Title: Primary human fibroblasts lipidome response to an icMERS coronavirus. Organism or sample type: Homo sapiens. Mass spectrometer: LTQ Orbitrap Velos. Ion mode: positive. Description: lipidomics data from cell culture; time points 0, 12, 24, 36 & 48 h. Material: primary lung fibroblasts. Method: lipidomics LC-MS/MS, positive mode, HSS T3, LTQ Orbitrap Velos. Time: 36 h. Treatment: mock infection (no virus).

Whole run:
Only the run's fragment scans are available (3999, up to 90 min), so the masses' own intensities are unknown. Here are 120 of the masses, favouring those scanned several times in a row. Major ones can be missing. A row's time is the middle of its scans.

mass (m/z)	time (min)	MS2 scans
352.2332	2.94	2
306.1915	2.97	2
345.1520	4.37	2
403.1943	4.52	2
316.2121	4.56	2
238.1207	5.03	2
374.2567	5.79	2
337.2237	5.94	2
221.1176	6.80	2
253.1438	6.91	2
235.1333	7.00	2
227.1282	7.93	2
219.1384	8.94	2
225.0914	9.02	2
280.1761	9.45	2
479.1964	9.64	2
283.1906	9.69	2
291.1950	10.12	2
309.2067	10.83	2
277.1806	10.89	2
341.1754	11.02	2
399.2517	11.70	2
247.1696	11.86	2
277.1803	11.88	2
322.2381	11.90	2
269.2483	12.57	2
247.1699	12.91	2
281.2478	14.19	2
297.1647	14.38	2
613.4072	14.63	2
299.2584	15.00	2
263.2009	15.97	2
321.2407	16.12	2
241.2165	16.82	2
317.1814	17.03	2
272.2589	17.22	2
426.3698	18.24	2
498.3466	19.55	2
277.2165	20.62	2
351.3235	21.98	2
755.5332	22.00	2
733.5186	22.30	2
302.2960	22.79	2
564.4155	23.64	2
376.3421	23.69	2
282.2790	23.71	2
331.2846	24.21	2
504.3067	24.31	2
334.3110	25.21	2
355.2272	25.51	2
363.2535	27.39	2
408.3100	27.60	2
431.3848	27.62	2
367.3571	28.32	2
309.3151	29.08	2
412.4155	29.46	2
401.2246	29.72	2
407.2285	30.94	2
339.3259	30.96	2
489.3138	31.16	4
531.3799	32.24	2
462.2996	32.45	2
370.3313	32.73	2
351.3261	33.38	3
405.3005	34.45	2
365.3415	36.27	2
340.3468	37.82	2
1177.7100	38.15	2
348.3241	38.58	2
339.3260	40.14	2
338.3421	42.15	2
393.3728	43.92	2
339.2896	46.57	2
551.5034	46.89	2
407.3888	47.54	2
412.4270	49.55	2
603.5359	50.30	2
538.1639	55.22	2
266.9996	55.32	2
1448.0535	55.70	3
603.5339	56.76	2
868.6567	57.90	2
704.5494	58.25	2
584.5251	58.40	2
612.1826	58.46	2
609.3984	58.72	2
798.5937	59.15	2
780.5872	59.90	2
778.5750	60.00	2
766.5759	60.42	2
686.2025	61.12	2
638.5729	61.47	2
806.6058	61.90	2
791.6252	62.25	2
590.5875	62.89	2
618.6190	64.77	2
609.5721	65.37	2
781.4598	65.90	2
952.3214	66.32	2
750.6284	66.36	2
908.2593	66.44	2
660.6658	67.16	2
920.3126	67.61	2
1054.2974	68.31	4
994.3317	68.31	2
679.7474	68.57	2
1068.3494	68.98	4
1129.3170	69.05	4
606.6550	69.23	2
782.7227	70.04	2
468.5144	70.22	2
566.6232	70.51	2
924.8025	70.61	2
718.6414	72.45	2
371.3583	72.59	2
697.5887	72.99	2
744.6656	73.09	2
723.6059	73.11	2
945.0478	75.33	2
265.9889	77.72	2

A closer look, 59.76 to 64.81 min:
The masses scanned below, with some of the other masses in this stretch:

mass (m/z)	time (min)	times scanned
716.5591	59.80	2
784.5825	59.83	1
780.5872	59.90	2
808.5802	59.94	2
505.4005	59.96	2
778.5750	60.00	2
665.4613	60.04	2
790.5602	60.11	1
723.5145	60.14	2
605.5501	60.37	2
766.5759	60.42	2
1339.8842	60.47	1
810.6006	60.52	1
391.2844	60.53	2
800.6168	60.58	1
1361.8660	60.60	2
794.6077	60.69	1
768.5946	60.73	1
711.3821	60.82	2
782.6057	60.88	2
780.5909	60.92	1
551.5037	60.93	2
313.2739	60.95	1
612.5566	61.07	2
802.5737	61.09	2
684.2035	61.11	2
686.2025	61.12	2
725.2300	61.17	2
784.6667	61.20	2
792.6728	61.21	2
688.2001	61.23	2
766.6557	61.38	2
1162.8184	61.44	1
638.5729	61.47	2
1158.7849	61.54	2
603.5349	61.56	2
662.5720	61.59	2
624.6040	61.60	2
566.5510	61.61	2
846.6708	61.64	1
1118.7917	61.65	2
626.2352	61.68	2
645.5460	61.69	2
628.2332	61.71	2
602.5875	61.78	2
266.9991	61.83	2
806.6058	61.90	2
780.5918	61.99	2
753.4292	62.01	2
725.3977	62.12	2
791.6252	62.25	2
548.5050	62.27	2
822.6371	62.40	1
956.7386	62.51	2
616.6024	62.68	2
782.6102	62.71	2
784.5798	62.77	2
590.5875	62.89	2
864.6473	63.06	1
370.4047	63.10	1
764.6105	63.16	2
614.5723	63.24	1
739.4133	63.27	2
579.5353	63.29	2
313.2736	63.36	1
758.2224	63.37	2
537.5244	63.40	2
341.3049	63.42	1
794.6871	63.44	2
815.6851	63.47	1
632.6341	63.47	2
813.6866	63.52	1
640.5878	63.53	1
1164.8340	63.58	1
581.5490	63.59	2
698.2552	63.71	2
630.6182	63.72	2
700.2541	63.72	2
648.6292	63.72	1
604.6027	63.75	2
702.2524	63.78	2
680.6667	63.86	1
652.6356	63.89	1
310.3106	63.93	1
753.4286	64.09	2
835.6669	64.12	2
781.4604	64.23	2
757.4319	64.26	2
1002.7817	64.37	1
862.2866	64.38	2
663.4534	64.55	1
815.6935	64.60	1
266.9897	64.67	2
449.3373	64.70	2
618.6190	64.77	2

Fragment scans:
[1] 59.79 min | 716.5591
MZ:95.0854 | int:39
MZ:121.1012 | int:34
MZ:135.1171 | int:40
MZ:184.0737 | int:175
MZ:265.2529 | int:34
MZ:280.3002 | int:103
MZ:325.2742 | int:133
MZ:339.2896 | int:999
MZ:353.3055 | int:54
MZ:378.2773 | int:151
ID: C40H79NO7P+; most likely C40H78NO7P as [M+H]+. No structure assigned.
Fragment ions:
378.2773 C19H41NO4P+
353.3055 C22H41O3+
339.2896 C21H39O3+
325.2742 C20H37O3+
280.3002 C19H38N+
184.0737 C5H15NO4P+

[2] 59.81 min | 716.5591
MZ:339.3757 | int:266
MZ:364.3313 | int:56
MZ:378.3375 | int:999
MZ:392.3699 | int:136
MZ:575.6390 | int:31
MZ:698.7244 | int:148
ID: C40H79NO7P+; most likely C40H78NO7P as [M+H]+. No structure assigned. A better scan would help confirm this.
Fragment ions:
378.3375 C24H44NO2+

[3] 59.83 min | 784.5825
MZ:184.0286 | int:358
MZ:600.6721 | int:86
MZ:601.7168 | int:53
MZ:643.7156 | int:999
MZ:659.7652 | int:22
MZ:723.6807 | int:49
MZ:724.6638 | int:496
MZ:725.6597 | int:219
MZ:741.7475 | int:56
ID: Tentative composition C44H83NO8P+. A better scan would help confirm this. Much of the strong signal is not assigned to this ion.

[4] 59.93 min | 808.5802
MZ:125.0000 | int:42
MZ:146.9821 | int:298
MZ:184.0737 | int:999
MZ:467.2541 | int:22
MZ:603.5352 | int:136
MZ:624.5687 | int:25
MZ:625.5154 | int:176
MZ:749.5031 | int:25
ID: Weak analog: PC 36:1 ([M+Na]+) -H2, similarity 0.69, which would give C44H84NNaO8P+.

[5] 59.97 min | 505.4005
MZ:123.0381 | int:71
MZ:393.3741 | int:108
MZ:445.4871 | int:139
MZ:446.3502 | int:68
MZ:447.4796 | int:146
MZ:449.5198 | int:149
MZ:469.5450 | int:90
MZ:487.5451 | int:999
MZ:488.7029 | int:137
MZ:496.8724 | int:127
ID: Tentative composition C30H53N2O4+. A better scan would help confirm this. Much of the strong signal is not assigned to this ion.

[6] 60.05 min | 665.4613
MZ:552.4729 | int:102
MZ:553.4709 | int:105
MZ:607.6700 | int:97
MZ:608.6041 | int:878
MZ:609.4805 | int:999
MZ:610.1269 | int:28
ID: Tentative composition C42H64O4P+. The selected precursor is its M+2 isotope peak.

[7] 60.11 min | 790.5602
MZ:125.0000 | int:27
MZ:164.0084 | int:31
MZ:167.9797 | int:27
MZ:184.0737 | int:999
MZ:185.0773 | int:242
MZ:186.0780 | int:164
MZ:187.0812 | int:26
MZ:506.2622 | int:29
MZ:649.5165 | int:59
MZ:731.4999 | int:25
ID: Tentatively the lipid PS 36:1 (C42H80NO10P, [M+H]+). This spectrum alone may not be enough to confirm it.
Fragment ions:
649.5165 C36H74O7P+ (loss of C6H7NO3)
184.0737 C5H15NO4P+

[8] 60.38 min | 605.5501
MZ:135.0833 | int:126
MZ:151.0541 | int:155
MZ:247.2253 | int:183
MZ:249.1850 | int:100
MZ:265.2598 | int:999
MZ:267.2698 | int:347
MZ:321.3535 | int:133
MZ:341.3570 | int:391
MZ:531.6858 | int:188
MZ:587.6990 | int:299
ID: Tentative composition C39H73O4+. Much of the strong signal is not assigned to this ion.

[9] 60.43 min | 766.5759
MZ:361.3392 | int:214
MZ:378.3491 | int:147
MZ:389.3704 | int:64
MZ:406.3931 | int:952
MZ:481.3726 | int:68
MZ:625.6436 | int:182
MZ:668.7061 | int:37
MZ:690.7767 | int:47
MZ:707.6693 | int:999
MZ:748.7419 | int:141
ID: Tentative composition C44H81NO7P+. Much of the strong signal is not assigned to this ion.

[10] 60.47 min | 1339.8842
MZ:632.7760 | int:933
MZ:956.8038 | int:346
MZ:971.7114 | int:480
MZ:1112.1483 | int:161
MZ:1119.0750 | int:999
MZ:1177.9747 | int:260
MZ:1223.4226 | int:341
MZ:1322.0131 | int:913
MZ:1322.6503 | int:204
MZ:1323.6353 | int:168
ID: Tentative composition C68H127N2O23+. This ion alone may not settle the call. Much of the strong signal is not assigned to this ion.

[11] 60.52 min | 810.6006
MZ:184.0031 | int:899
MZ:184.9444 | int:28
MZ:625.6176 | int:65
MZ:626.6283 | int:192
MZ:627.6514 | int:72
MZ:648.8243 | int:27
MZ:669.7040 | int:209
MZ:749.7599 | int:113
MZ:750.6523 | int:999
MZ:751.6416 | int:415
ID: Tentative composition C46H85NO8P+. Much of the strong signal is not assigned to this ion.

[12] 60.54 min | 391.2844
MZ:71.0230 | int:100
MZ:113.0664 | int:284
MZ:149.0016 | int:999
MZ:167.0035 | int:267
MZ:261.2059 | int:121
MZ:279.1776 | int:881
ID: Tentative composition C24H39O4+. A better scan would help confirm this. Much of the strong signal is not assigned to this ion.

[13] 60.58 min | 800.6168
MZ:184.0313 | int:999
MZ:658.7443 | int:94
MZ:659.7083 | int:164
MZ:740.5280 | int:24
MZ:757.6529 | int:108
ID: Tentative composition C45H87NO8P+. A better scan would help confirm this.

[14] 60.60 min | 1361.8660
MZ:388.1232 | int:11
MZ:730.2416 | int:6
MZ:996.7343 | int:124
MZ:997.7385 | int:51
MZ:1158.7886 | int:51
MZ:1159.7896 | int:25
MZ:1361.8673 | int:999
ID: C68H126N2NaO23+; most likely C68H126N2O23 as [M+Na]+. No structure assigned.
Chance of each structure for C68H126N2O23 [M+Na]+:
Gb4Cer d18:1/24:0, CCCCCCCCCCCCCC=CC(O)C(COC1OC(CO)C(OC2OC(CO)C(OC3OC(CO)C(O)C(OC4OC(CO)C(O)C(O)C4NC(C)=O)C3O)C(O)C2O)C(O)C1O)NC(=O)CCCCCCCCCCCCCCCCCCCCCCC, p=12%
not listed, p=88%

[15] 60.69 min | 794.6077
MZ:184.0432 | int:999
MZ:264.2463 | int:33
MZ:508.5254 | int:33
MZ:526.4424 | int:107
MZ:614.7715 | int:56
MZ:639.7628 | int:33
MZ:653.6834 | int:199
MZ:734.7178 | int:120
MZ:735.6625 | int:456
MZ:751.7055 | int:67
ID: Tentative composition C46H85NO7P+. A better scan would help confirm this.

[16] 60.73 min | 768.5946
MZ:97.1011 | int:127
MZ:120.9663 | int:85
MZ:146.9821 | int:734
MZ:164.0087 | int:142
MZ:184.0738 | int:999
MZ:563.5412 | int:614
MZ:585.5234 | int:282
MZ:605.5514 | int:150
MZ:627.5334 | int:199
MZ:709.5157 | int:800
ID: By mass alone: 97.1011 C7H13+.

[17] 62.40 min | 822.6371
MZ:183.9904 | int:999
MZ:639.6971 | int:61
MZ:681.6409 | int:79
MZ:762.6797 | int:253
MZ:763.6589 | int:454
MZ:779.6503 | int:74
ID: Tentative composition C48H89NO7P+.

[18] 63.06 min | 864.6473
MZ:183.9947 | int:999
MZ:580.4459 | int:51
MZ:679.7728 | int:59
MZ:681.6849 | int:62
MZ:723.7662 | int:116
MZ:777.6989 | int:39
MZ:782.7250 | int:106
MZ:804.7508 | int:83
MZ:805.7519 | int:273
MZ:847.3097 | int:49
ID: Tentatively the lipid PC 42:5 (C50H90NO8P, [M+H]+).

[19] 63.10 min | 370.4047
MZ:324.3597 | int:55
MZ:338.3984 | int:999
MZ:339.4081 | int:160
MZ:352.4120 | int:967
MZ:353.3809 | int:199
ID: Ion formula C24H52NO+; adduct and structure open. A better scan would help confirm this. Much of the strong signal is not assigned to this ion.

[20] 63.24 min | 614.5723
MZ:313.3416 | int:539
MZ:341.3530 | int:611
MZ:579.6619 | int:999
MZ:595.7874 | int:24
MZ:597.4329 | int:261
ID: Ion formula C37H76NO5+; adduct and structure open. A better scan would help confirm this. Much of the strong signal is not assigned to this ion.

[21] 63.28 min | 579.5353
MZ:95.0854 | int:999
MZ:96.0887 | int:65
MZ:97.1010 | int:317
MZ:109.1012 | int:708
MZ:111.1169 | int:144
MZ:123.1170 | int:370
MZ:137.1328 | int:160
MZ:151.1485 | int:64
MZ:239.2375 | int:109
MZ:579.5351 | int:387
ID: Tentative composition C37H71O4+.
Fragment ions:
579.5351 precursor
239.2375 C16H31O+
151.1485 C11H19+
137.1328 C10H17+
123.1170 C9H15+
111.1169 C8H15+
109.1012 C8H13+
97.1010 C7H13+
95.0854 C7H11+

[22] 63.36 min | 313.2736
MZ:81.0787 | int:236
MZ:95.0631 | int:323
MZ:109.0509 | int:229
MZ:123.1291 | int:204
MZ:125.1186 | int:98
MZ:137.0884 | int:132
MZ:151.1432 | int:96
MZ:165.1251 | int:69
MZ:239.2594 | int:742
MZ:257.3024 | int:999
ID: Ion formula C19H37O3+; adduct and structure open. A better scan would help confirm this. Much of the strong signal is not assigned to this ion.

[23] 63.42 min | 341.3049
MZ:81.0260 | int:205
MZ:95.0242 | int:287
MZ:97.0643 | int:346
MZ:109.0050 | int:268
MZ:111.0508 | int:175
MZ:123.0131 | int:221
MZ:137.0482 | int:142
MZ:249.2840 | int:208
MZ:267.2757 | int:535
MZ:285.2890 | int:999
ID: Ion formula C21H41O3+; adduct and structure open. A better scan would help confirm this. Much of the strong signal is not assigned to this ion.

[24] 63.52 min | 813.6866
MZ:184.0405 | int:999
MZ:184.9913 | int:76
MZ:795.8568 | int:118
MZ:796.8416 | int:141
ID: Likely the lipid SM 42:2;O2 (C47H93N2O6P, [M+H]+). This ion alone may not settle the call.

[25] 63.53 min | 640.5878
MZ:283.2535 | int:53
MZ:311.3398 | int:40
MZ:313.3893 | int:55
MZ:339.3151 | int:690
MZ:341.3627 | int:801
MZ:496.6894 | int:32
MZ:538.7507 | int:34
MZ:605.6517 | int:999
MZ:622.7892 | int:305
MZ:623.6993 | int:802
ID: Tentative composition C39H78NO5+. Much of the strong signal is not assigned to this ion.

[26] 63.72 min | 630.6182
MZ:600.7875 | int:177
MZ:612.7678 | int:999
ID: Ion formula C42H80NO2+; adduct and structure open. A better scan would help confirm this. Much of the strong signal is not assigned to this ion.

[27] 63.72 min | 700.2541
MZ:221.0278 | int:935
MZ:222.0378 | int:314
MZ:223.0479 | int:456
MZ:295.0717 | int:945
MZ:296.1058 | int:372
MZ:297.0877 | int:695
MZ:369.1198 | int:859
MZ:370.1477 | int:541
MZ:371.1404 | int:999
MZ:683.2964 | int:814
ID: Likely siloxane background ion. A better scan would help confirm this.

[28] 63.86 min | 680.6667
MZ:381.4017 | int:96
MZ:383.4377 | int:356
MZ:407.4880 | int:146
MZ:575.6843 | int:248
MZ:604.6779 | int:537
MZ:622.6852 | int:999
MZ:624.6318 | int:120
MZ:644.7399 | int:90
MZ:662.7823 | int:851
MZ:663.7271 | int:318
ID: Likely inorganic or metal-containing ion.

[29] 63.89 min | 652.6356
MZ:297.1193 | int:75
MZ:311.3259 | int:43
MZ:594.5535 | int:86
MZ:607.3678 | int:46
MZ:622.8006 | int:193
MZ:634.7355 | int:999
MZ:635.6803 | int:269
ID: Likely inorganic or metal-containing ion.

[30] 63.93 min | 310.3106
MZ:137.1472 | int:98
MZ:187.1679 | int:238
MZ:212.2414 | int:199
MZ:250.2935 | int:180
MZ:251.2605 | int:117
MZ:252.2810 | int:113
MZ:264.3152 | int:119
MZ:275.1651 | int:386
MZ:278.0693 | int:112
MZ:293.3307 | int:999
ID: Tentative composition C20H40NO+. Much of the strong signal is not assigned to this ion.

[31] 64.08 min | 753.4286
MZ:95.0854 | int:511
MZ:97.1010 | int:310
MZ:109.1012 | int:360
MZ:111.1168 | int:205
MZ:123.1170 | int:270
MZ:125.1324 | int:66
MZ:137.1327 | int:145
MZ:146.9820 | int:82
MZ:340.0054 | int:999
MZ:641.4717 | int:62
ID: By mass alone: 137.1327 C10H17+, 125.1324 C9H17+, 123.1170 C9H15+, 111.1168 C8H15+, 109.1012 C8H13+, 97.1010 C7H13+, 95.0854 C7H11+.

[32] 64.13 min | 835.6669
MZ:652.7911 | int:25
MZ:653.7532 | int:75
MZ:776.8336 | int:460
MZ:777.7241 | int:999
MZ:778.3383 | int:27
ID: Ion formula C47H93N2NaO6P+; adduct and structure open. A better scan would help confirm this. Much of the strong signal is not assigned to this ion.

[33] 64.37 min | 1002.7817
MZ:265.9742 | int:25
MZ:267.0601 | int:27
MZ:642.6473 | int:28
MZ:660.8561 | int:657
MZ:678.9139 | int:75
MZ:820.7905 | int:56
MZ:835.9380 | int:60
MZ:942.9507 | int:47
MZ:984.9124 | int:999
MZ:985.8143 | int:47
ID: Tentative composition C56H108NO13+. A better scan would help confirm this. Much of the strong signal is not assigned to this ion.

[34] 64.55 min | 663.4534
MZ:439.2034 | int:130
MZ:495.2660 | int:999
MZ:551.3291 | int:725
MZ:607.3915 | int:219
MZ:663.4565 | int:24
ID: [M+H]+ of C42H63O4P, probably Tris(2,4-di-tert-butylphenyl)phosphate, CC(C)(C)c1ccc(OP(=O)(Oc2ccc(C(C)(C)C)cc2C(C)(C)C)Oc2ccc(C(C)(C)C)cc2C(C)(C)C)c(C(C)(C)C)c1.
Fragment ions:
663.4565 precursor
607.3915 C38H56O4P+ (loss of C4H8)
551.3291 C34H48O4P+ (loss of C8H16)
495.2660 C30H40O4P+ (loss of C12H24)
439.2034 C26H32O4P+
Chance of each structure for C42H63O4P [M+H]+:
Tris(2,4-di-tert-butylphenyl)phosphate, CC(C)(C)c1ccc(OP(=O)(Oc2ccc(C(C)(C)C)cc2C(C)(C)C)Oc2ccc(C(C)(C)C)cc2C(C)(C)C)c(C(C)(C)C)c1, p=80%
tris(3,5-ditert-butylphenyl) phosphate, CC(C)(C)c1cc(OP(=O)(Oc2cc(C(C)(C)C)cc(C(C)(C)C)c2)Oc2cc(C(C)(C)C)cc(C(C)(C)C)c2)cc(C(C)(C)C)c1, p=4%
not listed, p=16%

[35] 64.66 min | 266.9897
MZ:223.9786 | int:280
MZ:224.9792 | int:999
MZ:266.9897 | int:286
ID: Likely inorganic or metal-containing ion.

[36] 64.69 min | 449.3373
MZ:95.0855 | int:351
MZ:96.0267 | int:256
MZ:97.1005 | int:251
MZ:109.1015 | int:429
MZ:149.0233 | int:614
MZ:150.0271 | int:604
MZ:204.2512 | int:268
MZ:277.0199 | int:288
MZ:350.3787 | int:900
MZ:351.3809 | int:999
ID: By mass alone: 109.1015 C8H13+, 95.0855 C7H11+.

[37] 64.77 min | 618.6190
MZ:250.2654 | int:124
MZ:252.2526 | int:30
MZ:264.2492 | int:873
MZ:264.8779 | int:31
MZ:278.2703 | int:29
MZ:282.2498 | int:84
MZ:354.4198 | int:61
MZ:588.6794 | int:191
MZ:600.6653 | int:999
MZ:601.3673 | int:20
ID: Ion formula C41H80NO2+; adduct and structure open. A better scan would help confirm this. Much of the strong signal is not assigned to this ion.

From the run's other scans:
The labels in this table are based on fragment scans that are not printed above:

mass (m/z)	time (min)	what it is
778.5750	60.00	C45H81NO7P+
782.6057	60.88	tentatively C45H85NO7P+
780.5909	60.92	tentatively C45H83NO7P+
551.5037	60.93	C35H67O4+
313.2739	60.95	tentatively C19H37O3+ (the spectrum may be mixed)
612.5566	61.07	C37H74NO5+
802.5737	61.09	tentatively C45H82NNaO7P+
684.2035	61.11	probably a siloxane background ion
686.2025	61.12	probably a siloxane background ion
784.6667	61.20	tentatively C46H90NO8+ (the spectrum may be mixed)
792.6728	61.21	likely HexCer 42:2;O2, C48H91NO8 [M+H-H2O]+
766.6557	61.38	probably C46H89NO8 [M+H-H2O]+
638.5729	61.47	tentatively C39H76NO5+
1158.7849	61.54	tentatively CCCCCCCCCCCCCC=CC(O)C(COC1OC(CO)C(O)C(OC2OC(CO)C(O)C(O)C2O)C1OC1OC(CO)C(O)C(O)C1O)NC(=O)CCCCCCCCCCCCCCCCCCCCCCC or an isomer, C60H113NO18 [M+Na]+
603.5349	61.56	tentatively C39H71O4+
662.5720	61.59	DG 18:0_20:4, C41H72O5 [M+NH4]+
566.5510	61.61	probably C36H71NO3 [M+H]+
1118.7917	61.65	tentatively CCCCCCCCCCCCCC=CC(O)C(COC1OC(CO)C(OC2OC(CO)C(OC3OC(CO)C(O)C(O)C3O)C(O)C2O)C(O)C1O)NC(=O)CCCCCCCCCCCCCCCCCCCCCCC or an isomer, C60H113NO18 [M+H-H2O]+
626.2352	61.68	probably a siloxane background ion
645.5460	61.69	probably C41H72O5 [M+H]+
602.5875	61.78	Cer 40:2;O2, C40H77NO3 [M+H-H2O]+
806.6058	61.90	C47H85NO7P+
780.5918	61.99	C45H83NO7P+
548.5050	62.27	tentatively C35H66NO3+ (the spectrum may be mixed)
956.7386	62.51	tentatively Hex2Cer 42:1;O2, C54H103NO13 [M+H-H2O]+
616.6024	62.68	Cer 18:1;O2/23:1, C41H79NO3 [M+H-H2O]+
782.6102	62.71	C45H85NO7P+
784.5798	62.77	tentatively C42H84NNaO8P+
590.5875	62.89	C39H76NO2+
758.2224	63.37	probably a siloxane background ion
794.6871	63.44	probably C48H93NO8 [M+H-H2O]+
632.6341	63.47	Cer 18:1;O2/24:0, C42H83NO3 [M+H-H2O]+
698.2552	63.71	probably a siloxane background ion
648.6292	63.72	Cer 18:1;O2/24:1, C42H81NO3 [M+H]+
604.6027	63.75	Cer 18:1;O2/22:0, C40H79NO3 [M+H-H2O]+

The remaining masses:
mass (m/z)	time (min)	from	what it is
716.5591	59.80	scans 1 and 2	probably C40H78NO7P [M+H]+
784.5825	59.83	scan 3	tentatively C44H83NO8P+ (the spectrum may be mixed)
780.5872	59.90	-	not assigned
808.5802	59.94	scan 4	not assigned
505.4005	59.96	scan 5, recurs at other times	tentatively C30H53N2O4+ (the spectrum may be mixed) (perhaps background, or a peak's tail)
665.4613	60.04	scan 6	perhaps an isotope peak of C42H64O4P+
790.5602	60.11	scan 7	tentatively PS 36:1, C42H80NO10P [M+H]+
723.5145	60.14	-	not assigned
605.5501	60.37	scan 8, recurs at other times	tentatively C39H73O4+ (the spectrum may be mixed) (perhaps background, or a peak's tail)
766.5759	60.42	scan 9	tentatively C44H81NO7P+ (the spectrum may be mixed)
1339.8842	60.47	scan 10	tentatively C68H127N2O23+ (the spectrum may be mixed)
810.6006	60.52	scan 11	tentatively C46H85NO8P+ (the spectrum may be mixed)
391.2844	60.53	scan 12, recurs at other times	tentatively C24H39O4+ (the spectrum may be mixed) (perhaps background, or a peak's tail)
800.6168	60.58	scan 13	tentatively C45H87NO8P+
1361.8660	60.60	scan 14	probably C68H126N2O23 [M+Na]+
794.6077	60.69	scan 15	tentatively C46H85NO7P+
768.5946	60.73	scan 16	not assigned
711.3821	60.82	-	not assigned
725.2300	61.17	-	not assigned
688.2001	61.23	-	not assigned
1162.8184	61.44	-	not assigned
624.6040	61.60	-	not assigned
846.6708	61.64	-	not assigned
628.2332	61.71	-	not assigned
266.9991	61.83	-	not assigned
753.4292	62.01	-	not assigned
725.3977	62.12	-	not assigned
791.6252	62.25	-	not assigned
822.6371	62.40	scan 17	tentatively C48H89NO7P+
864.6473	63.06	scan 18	tentatively PC 42:5, C50H90NO8P [M+H]+
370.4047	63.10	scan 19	probably C24H52NO+ (the spectrum may be mixed)
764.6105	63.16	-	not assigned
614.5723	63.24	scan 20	probably C37H76NO5+ (the spectrum may be mixed)
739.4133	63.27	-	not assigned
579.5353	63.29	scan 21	tentatively C37H71O4+
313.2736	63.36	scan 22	probably C19H37O3+ (the spectrum may be mixed)
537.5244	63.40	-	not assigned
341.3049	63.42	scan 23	probably C21H41O3+ (the spectrum may be mixed)
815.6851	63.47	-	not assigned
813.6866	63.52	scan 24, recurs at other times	likely SM 42:2;O2, C47H93N2O6P [M+H]+ (perhaps background, or a peak's tail)
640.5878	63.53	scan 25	tentatively C39H78NO5+ (the spectrum may be mixed)
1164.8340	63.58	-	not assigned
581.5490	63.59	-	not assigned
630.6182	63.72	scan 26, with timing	probably [M+H-H2O]+ of the molecule that gives 648.6292 (Cer 18:1;O2/24:1)
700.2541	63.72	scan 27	probably a siloxane background ion
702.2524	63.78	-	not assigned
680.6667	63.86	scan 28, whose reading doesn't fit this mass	not assigned
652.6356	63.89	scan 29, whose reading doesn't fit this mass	not assigned
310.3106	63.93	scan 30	tentatively C20H40NO+ (the spectrum may be mixed)
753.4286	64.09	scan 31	not assigned
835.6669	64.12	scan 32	probably C47H93N2NaO6P+ (the spectrum may be mixed)
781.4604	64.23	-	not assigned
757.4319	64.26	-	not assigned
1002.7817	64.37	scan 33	tentatively C56H108NO13+ (the spectrum may be mixed)
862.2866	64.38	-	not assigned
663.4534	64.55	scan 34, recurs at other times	likely Tris(2,4-di-tert-butylphenyl)phosphate, C42H63O4P [M+H]+, usually a lab contaminant (perhaps background, or a peak's tail)
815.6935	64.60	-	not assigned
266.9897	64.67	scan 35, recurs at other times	probably an inorganic or metal-containing ion (perhaps background, or a peak's tail)
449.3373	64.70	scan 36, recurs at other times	not assigned (perhaps background, or a peak's tail)
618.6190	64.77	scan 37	probably C41H80NO2+ (the spectrum may be mixed)

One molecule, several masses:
- At 63.72 min, 2 masses probably come from one molecule, Cer 18:1;O2/24:1 (C42H81NO3): 648.6292 [M+H]+ and 630.6182 [M+H-H2O]+.